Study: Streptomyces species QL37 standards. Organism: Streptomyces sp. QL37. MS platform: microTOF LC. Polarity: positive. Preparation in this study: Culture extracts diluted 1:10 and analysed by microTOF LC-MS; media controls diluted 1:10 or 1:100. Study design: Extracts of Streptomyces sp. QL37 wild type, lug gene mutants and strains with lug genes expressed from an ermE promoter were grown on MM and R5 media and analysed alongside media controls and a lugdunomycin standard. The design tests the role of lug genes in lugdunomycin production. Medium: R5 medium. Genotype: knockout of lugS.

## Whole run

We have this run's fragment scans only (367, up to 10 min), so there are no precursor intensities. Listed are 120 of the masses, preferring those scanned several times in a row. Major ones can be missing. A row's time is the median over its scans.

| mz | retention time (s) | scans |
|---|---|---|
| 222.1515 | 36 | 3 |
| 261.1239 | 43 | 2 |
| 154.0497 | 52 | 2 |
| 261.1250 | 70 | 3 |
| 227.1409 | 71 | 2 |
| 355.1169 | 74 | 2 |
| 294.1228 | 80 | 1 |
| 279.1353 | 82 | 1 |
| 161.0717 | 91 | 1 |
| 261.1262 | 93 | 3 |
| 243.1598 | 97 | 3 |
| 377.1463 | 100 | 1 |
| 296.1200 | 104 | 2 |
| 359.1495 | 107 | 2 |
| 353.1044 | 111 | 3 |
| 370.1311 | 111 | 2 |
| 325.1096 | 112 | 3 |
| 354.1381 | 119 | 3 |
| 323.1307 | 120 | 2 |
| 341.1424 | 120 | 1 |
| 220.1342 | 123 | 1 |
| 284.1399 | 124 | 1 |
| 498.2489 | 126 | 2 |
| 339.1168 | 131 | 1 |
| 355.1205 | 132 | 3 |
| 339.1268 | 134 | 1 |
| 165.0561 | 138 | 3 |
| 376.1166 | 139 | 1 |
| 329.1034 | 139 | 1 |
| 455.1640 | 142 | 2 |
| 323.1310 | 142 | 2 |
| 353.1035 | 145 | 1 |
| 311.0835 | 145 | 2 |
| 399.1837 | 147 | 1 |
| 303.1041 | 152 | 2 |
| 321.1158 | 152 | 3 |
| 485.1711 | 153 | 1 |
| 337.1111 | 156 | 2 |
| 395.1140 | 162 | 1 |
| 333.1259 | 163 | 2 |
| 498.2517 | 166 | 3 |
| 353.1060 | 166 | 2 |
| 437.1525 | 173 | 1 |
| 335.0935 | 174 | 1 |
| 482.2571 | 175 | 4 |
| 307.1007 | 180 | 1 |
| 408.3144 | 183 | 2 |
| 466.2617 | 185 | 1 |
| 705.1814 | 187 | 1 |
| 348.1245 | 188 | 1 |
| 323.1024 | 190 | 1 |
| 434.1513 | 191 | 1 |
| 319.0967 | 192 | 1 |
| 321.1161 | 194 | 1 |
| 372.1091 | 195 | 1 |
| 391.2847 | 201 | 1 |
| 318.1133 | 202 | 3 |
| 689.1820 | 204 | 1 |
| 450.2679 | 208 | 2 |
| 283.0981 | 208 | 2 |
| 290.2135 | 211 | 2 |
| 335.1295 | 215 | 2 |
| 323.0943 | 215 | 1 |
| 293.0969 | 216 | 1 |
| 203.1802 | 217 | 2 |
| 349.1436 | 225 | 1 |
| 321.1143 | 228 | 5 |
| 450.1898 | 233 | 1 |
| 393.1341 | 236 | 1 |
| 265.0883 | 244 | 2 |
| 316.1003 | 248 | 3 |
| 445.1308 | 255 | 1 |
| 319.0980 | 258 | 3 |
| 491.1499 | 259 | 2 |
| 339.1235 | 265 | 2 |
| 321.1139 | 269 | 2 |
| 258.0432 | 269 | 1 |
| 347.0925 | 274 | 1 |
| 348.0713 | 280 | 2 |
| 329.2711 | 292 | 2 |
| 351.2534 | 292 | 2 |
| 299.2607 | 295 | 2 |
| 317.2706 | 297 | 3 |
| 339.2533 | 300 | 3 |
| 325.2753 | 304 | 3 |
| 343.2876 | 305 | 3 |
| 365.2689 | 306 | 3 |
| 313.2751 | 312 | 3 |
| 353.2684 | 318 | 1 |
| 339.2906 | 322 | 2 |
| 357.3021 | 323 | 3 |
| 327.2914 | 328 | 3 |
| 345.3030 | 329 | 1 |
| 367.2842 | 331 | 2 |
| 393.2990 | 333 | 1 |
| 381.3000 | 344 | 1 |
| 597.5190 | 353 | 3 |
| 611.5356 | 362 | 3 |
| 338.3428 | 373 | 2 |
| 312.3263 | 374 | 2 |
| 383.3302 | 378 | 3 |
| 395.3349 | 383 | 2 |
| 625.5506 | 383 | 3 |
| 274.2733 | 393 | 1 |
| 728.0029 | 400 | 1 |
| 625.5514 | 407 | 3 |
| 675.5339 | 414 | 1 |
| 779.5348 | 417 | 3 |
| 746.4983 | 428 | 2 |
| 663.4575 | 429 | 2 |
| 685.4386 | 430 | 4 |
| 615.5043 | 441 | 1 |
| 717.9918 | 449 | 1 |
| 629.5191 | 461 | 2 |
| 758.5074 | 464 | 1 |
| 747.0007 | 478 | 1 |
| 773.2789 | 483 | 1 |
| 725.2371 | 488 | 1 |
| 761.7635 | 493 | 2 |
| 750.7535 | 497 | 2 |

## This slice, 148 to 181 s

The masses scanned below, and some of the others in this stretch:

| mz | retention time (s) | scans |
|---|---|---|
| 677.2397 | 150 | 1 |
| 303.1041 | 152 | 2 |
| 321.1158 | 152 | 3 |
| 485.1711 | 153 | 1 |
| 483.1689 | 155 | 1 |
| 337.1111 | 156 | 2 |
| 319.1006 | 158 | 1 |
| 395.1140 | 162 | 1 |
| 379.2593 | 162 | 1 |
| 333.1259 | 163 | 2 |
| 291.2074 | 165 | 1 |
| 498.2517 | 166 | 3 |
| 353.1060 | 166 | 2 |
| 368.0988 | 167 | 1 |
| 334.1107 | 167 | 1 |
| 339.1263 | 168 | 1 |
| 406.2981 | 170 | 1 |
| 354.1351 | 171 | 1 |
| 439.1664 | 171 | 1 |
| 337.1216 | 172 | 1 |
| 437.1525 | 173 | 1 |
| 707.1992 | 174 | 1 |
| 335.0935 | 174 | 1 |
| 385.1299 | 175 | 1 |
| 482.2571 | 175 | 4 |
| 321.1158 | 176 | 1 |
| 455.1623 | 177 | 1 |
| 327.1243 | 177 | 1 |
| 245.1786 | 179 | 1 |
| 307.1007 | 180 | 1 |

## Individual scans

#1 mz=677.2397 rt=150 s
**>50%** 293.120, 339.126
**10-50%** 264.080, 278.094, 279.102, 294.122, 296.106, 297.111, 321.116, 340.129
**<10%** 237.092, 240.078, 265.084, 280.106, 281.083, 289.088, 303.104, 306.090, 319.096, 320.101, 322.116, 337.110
Ion formula probably C40H37O10+.
Peak formulas, by exact mass:
  319.096 = C20H15O4+
  279.102 = C18H15O3+
  237.092 = C16H13O2+

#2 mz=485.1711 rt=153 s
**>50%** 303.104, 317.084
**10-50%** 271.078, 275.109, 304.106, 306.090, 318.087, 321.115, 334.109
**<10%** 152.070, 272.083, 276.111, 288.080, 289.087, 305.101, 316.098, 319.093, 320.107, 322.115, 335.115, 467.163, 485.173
Reads as iron adduct ion (FeC18H37O11+).

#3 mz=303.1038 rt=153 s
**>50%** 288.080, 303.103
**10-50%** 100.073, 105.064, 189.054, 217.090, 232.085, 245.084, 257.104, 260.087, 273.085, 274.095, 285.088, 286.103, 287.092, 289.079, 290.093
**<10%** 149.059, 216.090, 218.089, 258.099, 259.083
Small ions: 105.064 C3H9N2O2+.

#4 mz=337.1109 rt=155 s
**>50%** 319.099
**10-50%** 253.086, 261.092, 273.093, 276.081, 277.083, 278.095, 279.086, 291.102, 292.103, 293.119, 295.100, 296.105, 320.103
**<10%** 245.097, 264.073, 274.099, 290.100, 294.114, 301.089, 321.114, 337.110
Likely COc1cccc2c1C(=O)c1ccc3c(c1C2=O)C(=O)CC(C)(O)C3 (C20H16O5, [M+H]+). Likely class: Angucyclines.
Structure candidates for C20H16O5 [M+H]+, most likely first:
  COc1cccc2c1C(=O)c1ccc3c(c1C2=O)C(=O)CC(C)(O)C3: 0.83
  other: 0.17
Peak formulas, by exact mass:
  337.110 = C20H17O5+ precursor
  319.099 = C20H15O4+
  301.089 = C20H13O3+
  295.100 = C18H15O4+
  293.119 = C19H17O3+
  291.102 = C19H15O3+
  277.083 = C18H13O3+
  273.093 = C19H13O2+
  261.092 = C18H13O2+
  253.086 = C16H13O3+
  245.097 = C18H13O+

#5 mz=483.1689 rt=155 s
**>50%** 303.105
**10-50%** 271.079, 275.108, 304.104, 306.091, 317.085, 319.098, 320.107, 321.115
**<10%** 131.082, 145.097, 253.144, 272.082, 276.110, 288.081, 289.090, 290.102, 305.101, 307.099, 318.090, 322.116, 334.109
Ion formula probably C26H27O9+.
Peak formulas, by exact mass:
  321.115 = C20H17O4+
  319.098 = C20H15O4+
  317.085 = C13H17O9+
  305.101 = C16H17O6+
  289.090 = C12H17O8+
  275.108 = C19H15O2+
  271.079 = C12H15O7+

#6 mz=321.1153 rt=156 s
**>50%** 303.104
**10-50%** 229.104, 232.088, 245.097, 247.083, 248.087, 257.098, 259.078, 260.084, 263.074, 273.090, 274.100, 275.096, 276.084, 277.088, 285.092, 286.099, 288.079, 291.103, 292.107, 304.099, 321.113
Ion formula probably C20H17O4+.
Peak formulas, by exact mass:
  321.113 = C20H17O4+ precursor
  303.104 = C20H15O3+
  291.103 = C19H15O3+
  285.092 = C20H13O2+
  277.088 = C18H13O3+
  273.090 = C19H13O2+
  259.078 = C18H11O2+
  257.098 = C19H13O+
  245.097 = C18H13O+

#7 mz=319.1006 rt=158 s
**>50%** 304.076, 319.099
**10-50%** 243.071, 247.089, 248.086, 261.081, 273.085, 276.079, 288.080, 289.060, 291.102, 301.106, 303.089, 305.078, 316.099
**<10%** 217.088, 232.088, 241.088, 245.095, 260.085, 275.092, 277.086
Ion formula C20H15O4+; adduct and structure open. This scan alone may not settle the call.

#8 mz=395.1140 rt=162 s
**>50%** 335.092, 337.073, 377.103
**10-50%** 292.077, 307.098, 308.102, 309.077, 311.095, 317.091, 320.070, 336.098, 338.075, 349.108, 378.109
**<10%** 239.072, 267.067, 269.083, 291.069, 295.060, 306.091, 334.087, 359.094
Ion C22H19O7+, likely [M+H]+ of C22H18O7; structure open.
Structure candidates for C22H18O7 [M+H]+, most likely first:
  COc1cccc2c1C(=O)c1c(cc3c(c1O)C(=O)CC(O)(CC(C)=O)C3)C2=O (in silico): 0.12
  other: 0.88
Peak formulas, by exact mass:
  377.103 = C22H17O6+
  359.094 = C22H15O5+
  349.108 = C21H17O5+
  337.073 = C19H13O6+
  335.092 = C20H15O5+
  311.095 = C18H15O5+
  309.077 = C18H13O5+
  307.098 = C19H15O4+
  295.060 = C17H11O5+
  269.083 = C16H13O4+
  267.067 = C16H11O4+
  239.072 = C15H11O3+

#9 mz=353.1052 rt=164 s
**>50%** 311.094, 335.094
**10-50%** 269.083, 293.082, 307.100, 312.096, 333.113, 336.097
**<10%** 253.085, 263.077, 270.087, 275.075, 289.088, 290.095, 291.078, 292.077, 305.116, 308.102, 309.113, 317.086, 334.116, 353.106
[M+H]+ of C20H16O6. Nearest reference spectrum 3,6-dihydroxy-8-methoxy-3-methyl-2,4-dihydrobenzo[a]anthracene-1,7,12-trione, COc1cccc2c1C(=O)c1c(O)cc3c(c1C2=O)C(=O)CC(C)(O)C3; the fit is partial, so an isomer is as likely. (Phenylpropanoids and polyketides / Angucyclines).
Peak formulas, by exact mass:
  353.106 = C20H17O6+ precursor
  335.094 = C20H15O5+
  311.094 = C18H15O5+
  307.100 = C19H15O4+
  293.082 = C18H13O4+
  289.088 = C19H13O3+
  269.083 = C16H13O4+

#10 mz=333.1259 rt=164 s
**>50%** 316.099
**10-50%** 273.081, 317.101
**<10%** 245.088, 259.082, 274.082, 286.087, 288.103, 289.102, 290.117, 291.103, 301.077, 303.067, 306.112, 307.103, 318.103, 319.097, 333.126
Reads as metal adduct ion.

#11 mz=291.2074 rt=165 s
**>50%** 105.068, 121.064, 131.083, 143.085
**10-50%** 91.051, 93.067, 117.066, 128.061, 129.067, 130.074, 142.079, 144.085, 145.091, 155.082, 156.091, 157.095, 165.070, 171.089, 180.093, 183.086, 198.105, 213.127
Formula candidates: C17H27N2O2+, score 0.30.

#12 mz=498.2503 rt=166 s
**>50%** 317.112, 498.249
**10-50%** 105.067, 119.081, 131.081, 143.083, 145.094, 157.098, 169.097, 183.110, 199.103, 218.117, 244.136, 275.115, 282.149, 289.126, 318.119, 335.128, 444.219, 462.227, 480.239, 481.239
Neutral losses: H2O to 480.239, 2 H2O to 462.227, 3 H2O to 444.219.

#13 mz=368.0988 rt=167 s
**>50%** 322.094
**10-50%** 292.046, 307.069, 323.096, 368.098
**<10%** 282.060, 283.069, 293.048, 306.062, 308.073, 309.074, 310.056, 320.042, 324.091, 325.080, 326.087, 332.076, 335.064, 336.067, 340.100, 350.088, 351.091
Neutral losses: CH2O2 to 322.094. Formula candidates: C16H23BrN3O2+, score 0.19.

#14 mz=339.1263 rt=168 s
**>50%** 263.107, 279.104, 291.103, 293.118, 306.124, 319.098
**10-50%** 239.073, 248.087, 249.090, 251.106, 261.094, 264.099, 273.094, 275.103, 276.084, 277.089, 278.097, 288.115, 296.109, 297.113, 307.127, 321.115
Ion C20H19O5+, likely [M+H]+ of C20H18O5; structure open.
Peak formulas, by exact mass:
  321.115 = C20H17O4+
  297.113 = C18H17O4+
  293.118 = C19H17O3+
  291.103 = C19H15O3+
  279.104 = C18H15O3+
  277.089 = C18H13O3+
  273.094 = C19H13O2+
  263.107 = C18H15O2+
  251.106 = C17H15O2+
  249.090 = C17H13O2+
  239.073 = C15H11O3+

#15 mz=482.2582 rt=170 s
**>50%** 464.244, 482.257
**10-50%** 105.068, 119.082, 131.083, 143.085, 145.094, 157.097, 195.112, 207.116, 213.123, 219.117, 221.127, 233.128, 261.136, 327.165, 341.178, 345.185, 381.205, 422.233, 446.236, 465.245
Ion formula probably C28H36NO6+.
Peak formulas, by exact mass:
  482.257 = C28H36NO6+ precursor
  464.244 = C28H34NO5+
  446.236 = C28H32NO4+
  422.233 = C26H32NO4+
  381.205 = C24H29O4+
  345.185 = C24H25O2+
  341.178 = C21H25O4+
  219.117 = C17H15+
  207.116 = C16H15+
  143.085 = C11H11+

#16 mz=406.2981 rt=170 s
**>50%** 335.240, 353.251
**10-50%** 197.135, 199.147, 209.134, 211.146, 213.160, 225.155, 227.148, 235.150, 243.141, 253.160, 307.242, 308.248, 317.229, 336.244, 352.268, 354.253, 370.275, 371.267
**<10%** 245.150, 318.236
Tentatively CC(CCC(N)=O)C1CCC2C3C(O)CC4CC(O)CCC4(C)C3CC(=O)C12C (C24H39NO4, [M+H]+). Likely class: Steroids and steroid derivatives.
Structure candidates for C24H39NO4 [M+H]+, most likely first:
  CC(CCC(N)=O)C1CCC2C3C(O)CC4CC(O)CCC4(C)C3CC(=O)C12C: 0.52
  other: 0.48
Peak formulas, by exact mass:
  370.275 = C24H36NO2+
  353.251 = C24H33O2+
  335.240 = C24H31O+
  317.229 = C24H29+
  307.242 = C23H31+
  211.146 = C16H19+
  209.134 = C16H17+
  199.147 = C15H19+

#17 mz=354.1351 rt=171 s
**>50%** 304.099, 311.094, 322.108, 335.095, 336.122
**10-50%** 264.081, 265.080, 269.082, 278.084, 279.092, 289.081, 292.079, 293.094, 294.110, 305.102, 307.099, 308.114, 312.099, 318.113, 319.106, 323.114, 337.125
Neutral losses: H2O to 336.122, CH4O to 322.108, 2 H2O to 318.113, C2H4O2 to 294.110.

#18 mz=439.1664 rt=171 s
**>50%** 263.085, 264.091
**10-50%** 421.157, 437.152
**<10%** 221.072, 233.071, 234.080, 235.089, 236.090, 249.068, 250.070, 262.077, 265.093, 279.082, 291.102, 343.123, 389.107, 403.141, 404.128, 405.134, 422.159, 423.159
Neutral losses: H2O to 421.157. Formula candidates: C19H27N4O6S+, score 0.12.

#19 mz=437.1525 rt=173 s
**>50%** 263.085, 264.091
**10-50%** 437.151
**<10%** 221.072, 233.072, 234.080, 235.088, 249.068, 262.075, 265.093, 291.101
Formula candidates: C19H25N4O6S+, score 0.12.

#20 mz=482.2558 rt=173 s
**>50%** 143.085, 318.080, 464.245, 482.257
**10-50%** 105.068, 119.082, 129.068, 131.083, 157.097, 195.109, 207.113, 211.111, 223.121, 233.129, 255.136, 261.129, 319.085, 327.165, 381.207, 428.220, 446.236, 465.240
Ion formula probably C28H36NO6+.
Peak formulas, by exact mass:
  482.257 = C28H36NO6+ precursor
  464.245 = C28H34NO5+
  446.236 = C28H32NO4+
  428.220 = C28H30NO3+
  381.207 = C24H29O4+
  261.129 = C19H17O+
  255.136 = C17H19O2+
  211.111 = C15H15O+
  143.085 = C11H11+
  105.068 = C8H9+

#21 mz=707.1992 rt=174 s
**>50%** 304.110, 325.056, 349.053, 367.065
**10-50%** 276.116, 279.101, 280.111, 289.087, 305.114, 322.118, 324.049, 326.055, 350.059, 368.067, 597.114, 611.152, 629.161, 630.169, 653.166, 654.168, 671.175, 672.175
Tentatively Thioangucycline C, COc1cccc2c1C(=O)c1c(Sc3cc4c(c5c3C(O)c3c(OC)cccc3C5O)C(=O)CC(C)(O)C4)cc3c(c1C2=O)C(=O)CC(C)(O)C3 (C40H34O10S, [M+H]+).
Structure candidates for C40H34O10S [M+H]+, most likely first:
  Thioangucycline C, COc1cccc2c1C(=O)c1c(Sc3cc4c(c5c3C(O)c3c(OC)cccc3C5O)C(=O)CC(C)(O)C4)cc3c(c1C2=O)C(=O)CC(C)(O)C3: 0.57
  other: 0.43
Peak formulas, by exact mass:
  671.175 = C40H31O8S+
  653.166 = C40H29O7S+
  629.161 = C38H29O7S+
  611.152 = C38H27O6S+
  597.114 = C33H25O9S+
  279.101 = C18H15O3+

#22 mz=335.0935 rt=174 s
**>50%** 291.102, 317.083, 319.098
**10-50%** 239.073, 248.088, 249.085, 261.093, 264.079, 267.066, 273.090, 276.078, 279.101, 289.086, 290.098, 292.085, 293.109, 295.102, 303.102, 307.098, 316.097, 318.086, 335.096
Ion formula C20H15O5+; adduct and structure open.
Peak formulas, by exact mass:
  317.083 = C20H13O4+
  307.098 = C19H15O4+
  291.102 = C19H15O3+
  289.086 = C19H13O3+
  279.101 = C18H15O3+
  273.090 = C19H13O2+
  267.066 = C16H11O4+
  261.093 = C18H13O2+
  239.073 = C15H11O3+

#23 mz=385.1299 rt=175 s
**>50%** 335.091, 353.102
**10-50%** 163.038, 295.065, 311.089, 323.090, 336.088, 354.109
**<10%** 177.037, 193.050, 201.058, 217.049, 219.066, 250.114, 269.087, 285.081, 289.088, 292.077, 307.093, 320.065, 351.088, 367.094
Ion C21H21O7+, likely [M+H]+ of C21H20O7; structure open.
Peak formulas, by exact mass:
  353.102 = C20H17O6+
  351.088 = C20H15O6+
  335.091 = C20H15O5+
  323.090 = C19H15O5+
  311.089 = C18H15O5+
  289.088 = C19H13O3+
  219.066 = C12H11O4+
  217.049 = C12H9O4+
  193.050 = C10H9O4+
  163.038 = C9H7O3+

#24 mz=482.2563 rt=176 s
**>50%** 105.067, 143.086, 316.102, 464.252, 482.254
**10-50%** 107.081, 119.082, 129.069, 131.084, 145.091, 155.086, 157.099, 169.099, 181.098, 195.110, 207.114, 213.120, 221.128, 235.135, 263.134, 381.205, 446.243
Ion formula probably C28H36NO6+. This scan alone may not settle the call.

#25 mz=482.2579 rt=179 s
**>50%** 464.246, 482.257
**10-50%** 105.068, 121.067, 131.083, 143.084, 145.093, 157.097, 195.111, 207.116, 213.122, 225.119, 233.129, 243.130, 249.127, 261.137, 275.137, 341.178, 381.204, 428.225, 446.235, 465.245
Ion formula probably C28H36NO6+.
Peak formulas, by exact mass:
  482.257 = C28H36NO6+ precursor
  464.246 = C28H34NO5+
  446.235 = C28H32NO4+
  428.225 = C28H30NO3+
  381.204 = C24H29O4+
  341.178 = C21H25O4+
  249.127 = C18H17O+
  207.116 = C16H15+
  143.084 = C11H11+

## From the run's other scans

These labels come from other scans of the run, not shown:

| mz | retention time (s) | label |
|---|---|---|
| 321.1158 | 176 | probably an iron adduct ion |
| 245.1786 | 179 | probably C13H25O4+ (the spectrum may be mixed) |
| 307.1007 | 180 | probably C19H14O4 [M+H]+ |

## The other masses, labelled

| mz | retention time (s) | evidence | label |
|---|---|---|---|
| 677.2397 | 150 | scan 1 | tentatively C40H37O10+ |
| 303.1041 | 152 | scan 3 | unlabelled |
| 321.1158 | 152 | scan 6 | tentatively C20H17O4+ |
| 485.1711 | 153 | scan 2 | probably an iron adduct ion |
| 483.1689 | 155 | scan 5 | tentatively C26H27O9+ |
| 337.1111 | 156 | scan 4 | likely COc1cccc2c1C(=O)c1ccc3c(c1C2=O)C(=O)CC(C)(O)C3, C20H16O5 [M+H]+ |
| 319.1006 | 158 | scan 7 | probably C20H15O4+ |
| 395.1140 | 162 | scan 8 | probably C22H18O7 [M+H]+ |
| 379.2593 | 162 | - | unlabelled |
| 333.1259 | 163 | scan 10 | probably a metal adduct ion |
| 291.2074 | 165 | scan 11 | unlabelled |
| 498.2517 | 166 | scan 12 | unlabelled |
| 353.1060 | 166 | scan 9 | tentatively 3,6-dihydroxy-8-methoxy-3-methyl-2,4-dihydrobenzo[a]anthracene-1,7,12-trione or an isomer, C20H16O6 [M+H]+ |
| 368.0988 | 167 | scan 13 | unlabelled |
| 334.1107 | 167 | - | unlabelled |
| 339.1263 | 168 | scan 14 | probably C20H18O5 [M+H]+ |
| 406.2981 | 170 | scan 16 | tentatively CC(CCC(N)=O)C1CCC2C3C(O)CC4CC(O)CCC4(C)C3CC(=O)C12C, C24H39NO4 [M+H]+ |
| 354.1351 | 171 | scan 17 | unlabelled |
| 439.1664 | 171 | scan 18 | unlabelled |
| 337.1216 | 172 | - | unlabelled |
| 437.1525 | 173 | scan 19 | unlabelled |
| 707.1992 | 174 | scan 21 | tentatively Thioangucycline C, C40H34O10S [M+H]+ |
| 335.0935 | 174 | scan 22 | C20H15O5+ |
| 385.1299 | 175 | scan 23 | probably C21H20O7 [M+H]+ |
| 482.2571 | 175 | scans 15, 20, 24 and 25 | tentatively C28H36NO6+ |
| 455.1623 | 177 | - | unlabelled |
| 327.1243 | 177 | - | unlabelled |